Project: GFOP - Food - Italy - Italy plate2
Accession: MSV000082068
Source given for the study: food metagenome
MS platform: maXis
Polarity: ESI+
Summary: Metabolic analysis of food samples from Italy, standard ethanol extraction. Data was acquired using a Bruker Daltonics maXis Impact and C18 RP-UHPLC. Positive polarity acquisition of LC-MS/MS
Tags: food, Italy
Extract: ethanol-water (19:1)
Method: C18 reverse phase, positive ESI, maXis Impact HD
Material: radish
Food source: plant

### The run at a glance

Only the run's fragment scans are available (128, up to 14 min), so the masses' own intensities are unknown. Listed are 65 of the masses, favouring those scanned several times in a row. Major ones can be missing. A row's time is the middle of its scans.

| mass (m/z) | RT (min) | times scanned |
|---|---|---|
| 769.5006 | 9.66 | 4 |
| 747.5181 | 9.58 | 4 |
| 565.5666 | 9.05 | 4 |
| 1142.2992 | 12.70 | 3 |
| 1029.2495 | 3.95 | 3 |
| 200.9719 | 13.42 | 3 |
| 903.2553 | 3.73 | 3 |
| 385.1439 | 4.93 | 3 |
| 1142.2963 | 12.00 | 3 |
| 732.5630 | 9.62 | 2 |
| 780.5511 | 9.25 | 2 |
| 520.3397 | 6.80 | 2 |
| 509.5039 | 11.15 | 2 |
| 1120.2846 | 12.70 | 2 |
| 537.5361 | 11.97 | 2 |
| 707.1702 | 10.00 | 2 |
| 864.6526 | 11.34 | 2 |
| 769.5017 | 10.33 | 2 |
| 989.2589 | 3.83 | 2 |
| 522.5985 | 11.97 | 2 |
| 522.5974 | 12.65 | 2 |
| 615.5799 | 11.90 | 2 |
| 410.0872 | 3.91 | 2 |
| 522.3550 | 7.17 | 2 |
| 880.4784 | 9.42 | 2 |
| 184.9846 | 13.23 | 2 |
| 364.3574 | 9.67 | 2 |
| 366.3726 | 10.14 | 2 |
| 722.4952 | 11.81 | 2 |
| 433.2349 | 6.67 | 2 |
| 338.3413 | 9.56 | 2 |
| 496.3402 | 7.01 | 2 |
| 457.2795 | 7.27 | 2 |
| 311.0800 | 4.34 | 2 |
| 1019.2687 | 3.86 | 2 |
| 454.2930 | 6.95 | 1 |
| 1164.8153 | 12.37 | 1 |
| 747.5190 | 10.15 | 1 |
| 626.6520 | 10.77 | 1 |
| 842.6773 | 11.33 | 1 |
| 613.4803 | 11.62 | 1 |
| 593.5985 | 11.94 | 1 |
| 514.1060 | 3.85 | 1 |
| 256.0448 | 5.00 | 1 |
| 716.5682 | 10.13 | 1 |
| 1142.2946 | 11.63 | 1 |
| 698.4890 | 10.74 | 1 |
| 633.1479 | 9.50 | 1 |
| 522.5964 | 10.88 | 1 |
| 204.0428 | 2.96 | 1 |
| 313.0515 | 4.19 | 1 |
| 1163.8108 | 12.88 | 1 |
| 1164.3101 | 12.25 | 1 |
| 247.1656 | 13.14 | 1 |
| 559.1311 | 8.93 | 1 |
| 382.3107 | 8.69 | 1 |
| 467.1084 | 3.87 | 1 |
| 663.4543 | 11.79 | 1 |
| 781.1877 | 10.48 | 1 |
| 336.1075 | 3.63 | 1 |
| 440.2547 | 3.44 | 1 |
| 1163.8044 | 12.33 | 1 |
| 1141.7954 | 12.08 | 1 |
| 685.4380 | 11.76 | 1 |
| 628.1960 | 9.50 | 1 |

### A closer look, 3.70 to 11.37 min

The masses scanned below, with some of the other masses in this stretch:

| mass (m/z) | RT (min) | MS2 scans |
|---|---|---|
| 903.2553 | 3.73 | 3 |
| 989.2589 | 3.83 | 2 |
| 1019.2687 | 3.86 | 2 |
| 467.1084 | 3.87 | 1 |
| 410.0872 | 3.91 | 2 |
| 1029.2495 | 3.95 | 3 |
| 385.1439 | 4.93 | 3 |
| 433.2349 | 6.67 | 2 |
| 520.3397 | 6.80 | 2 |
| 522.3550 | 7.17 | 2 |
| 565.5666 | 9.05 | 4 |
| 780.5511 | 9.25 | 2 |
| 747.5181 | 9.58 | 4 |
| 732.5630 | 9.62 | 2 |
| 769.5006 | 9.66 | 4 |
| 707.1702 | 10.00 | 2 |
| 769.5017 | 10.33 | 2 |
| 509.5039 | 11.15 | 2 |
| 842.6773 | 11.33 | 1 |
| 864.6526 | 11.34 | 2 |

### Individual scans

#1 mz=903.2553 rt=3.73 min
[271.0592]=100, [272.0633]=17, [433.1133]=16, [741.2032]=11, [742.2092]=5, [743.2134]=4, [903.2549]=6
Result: Likely formula C42H47O22 ([M]+, ion C42H47O22+). Estimated probability 0.92. Likely class: Flavonoids.
Chance of each structure:
O=C(C=Cc1ccc(O)cc1)OCC1OC(Oc2cc3c(OC4OC(CO)C(O)C(O)C4O)cc(=O)cc-3oc2-c2ccc(O)cc2)C(OC2OC(CO)C(O)C(O)C2O)C(O)C1O as [M+H]+ 5%
O=C(C=Cc1ccc(O)cc1)OCC1OC(OC2C(Oc3cc4c(OC5OC(CO)C(O)C(O)C5O)cc(O)cc4[o+]c3-c3ccc(O)cc3)OC(CO)C(O)C2O)C(O)C(O)C1O as [M]+ 5%
other 90%
Fragment ions:
271.0592 C15H11O5+
433.1133 C21H21O10+
741.2032 C36H37O17+
903.2549 precursor

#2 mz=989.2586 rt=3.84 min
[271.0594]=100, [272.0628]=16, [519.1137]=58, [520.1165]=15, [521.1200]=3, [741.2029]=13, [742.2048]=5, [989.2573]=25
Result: Composition C45H49O25+; not identified further. Estimated probability 0.99. Likely class: Flavonoids.
Chance of each structure:
O=C(O)CC(=O)OCC1OC(Oc2cc(=O)cc3oc(-c4ccc(O)cc4)c(OC4OC(COC(=O)C=Cc5ccc(O)cc5)C(O)C(O)C4OC4OC(CO)C(O)C(O)C4O)cc2-3)C(O)C(O)C1O as [M+H]+ 29%
COc1cc(C=CC(=O)OCC2OC(Oc3cc4c(OC5OC(COC(=O)CC(=O)O)C(O)C(O)C5O)cc(=O)cc-4oc3-c3ccc(O)cc3)C(OC3OCC(O)C(O)C3O)C(O)C2O)ccc1O as [M+H]+ 5%
O=C(O)CC(=O)OCC1OC(Oc2cc(O)cc3[o+]c(-c4ccc(O)cc4)c(OC4OC(CO)C(O)C(O)C4OC4OC(COC(=O)C=Cc5ccc(O)cc5)C(O)C(O)C4O)cc23)C(O)C(O)C1O as [M]+ (in silico) 4%
other 62%
Fragment ions:
271.0594 C15H11O5+
741.2029 C36H37O17+
989.2573 precursor

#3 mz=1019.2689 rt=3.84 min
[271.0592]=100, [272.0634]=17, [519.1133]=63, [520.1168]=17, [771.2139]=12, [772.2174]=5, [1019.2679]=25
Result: Composition C46H51O26+; not identified further. Estimated probability 0.98. Likely class: Flavonoids.
Fragment ions:
271.0592 C15H11O5+
1019.2679 precursor

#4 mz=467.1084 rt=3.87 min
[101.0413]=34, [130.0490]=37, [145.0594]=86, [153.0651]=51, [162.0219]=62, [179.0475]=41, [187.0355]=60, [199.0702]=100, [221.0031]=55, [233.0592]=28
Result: Unassigned.

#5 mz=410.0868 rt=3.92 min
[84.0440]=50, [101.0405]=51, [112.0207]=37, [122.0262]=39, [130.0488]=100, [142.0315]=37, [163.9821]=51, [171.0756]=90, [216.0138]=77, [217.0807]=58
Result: Ion formula probably C14H24N3O5S3+. Estimated probability 0.54.
Fragment ions:
84.0440 C4H6NO+
112.0207 C5H6NS+
122.0262 C3H8NO2S+
130.0488 C5H8NO3+
142.0315 C6H8NOS+
171.0756 C7H11N2O3+
216.0138 C8H10NO2S2+

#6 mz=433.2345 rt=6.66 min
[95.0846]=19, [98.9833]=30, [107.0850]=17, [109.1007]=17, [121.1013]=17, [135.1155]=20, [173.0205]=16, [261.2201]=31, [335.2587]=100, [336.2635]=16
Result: Likely formula C21H37O7P ([M+H]+, ion C21H38O7P+). Estimated probability 0.89. Likely class: Glycerophospholipids.
Fragment ions:
95.0846 C7H11+
98.9833 H4O4P+
107.0850 C8H11+
109.1007 C8H13+
121.1013 C9H13+
173.0205 C3H10O6P+
261.2201 C18H29O+
335.2587 C21H35O3+

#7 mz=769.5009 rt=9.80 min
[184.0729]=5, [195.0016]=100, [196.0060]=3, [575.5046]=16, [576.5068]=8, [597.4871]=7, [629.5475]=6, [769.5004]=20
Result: Likely formula C40H75O10P ([M+Na]+, ion C40H75NaO10P+). Estimated probability 0.85. Likely class: Glycerophospholipids.
Fragment ions:
195.0016 C3H9NaO6P+
629.5475 C39H74NaO4+
769.5004 precursor

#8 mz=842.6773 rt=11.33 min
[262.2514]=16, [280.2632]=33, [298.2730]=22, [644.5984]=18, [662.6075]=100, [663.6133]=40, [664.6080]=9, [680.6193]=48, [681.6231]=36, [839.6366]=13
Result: A weak lead: HexCer 42:2;O4, C48H91NO10, [M+H]+. Estimated probability 0.63.
Fragment ions:
262.2514 C18H32N+
280.2632 C18H34NO+
298.2730 C18H36NO2+
644.5984 C42H78NO3+
662.6075 C42H80NO4+
680.6193 C42H82NO5+

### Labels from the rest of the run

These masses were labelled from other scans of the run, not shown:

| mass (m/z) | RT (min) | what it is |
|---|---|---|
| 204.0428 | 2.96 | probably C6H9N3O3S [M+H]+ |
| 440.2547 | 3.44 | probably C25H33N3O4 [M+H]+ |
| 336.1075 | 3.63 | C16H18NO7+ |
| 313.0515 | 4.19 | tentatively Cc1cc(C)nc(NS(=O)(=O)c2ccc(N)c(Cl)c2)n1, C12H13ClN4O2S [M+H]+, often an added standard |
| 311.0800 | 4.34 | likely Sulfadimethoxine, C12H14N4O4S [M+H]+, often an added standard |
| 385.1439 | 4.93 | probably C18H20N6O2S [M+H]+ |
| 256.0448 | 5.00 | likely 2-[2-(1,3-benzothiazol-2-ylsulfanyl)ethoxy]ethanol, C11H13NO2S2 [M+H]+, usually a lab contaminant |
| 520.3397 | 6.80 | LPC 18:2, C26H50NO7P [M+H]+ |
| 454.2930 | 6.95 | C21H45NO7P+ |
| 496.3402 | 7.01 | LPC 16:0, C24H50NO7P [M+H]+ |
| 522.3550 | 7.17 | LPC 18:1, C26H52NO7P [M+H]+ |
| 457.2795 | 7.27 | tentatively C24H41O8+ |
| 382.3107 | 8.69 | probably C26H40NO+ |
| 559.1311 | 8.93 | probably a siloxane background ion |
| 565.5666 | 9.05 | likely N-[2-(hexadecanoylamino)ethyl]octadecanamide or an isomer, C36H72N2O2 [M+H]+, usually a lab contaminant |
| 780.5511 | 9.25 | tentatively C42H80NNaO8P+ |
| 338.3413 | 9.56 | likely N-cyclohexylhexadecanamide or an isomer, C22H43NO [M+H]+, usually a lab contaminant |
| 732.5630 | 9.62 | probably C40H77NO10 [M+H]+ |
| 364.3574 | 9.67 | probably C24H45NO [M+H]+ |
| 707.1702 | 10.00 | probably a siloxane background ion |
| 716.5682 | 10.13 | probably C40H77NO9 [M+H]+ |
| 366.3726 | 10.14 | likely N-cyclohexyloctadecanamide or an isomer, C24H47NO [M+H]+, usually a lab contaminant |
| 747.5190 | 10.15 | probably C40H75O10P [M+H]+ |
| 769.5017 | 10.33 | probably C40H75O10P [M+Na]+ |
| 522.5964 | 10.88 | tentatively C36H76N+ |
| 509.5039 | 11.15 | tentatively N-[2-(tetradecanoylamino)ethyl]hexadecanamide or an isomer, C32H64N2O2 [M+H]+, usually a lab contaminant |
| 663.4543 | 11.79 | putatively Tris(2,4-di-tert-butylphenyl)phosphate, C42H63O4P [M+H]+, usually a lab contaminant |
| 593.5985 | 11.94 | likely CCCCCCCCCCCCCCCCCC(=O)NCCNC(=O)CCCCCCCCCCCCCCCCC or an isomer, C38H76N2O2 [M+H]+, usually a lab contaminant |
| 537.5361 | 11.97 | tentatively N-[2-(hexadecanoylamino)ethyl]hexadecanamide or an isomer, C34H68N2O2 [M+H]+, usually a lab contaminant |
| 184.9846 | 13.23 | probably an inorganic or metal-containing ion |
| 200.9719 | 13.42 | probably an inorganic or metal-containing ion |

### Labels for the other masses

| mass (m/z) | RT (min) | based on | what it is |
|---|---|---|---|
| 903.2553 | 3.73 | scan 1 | probably C42H47O22 [M]+ |
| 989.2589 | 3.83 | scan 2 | C45H49O25+ |
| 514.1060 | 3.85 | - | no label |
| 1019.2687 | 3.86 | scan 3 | C46H51O26+ |
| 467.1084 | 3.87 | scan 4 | no label |
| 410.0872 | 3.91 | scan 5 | tentatively C14H24N3O5S3+ |
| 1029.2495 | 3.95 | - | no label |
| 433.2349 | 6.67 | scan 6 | probably C21H37O7P [M+H]+ |
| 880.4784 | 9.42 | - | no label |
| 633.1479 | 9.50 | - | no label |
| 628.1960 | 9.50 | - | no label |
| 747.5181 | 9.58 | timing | probably [M+H]+ of the molecule that gives 769.5006 (C40H75O10P) |
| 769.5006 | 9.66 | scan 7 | probably C40H75O10P [M+Na]+ |
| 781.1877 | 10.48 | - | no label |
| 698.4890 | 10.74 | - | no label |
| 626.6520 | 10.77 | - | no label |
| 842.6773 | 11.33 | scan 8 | tentatively HexCer 42:2;O4, C48H91NO10 [M+H]+ |
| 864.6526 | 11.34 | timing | probably [M+Na]+ of the molecule that gives 842.6773 (tentatively HexCer 42:2;O4) |
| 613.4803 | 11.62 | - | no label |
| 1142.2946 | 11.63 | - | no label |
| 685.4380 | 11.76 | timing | probably [M+Na]+ of the molecule that gives 663.4543 (putatively Tris(2,4-di-tert-butylphenyl)phosphate), usually a lab contaminant |
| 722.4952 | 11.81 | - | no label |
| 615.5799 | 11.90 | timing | probably [M+Na]+ of the molecule that gives 593.5985 (C38H76N2O2), usually a lab contaminant |
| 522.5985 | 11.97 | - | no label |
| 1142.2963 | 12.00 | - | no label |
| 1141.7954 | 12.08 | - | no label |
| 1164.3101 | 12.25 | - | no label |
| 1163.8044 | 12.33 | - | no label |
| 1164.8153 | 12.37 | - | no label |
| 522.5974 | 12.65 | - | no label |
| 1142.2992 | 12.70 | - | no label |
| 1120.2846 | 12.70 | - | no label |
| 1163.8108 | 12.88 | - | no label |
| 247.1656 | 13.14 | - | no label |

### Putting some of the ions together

- At 9.66 min, 2 masses probably come from one molecule, C40H75O10P: 769.5006 [M+Na]+ and 747.5181 [M+H]+.
- At 11.33 min, 2 masses probably come from one molecule, tentatively HexCer 42:2;O4 (C48H91NO10): 842.6773 [M+H]+ and 864.6526 [M+Na]+.
- At 11.79 min, 2 masses probably come from one molecule, putatively Tris(2,4-di-tert-butylphenyl)phosphate (C42H63O4P), usually a lab contaminant: 663.4543 [M+H]+ and 685.4380 [M+Na]+.
- At 11.94 min, 2 masses probably come from one molecule, likely CCCCCCCCCCCCCCCCCC(=O)NCCNC(=O)CCCCCCCCCCCCCCCCC or an isomer (C38H76N2O2), usually a lab contaminant: 593.5985 [M+H]+ and 615.5799 [M+Na]+.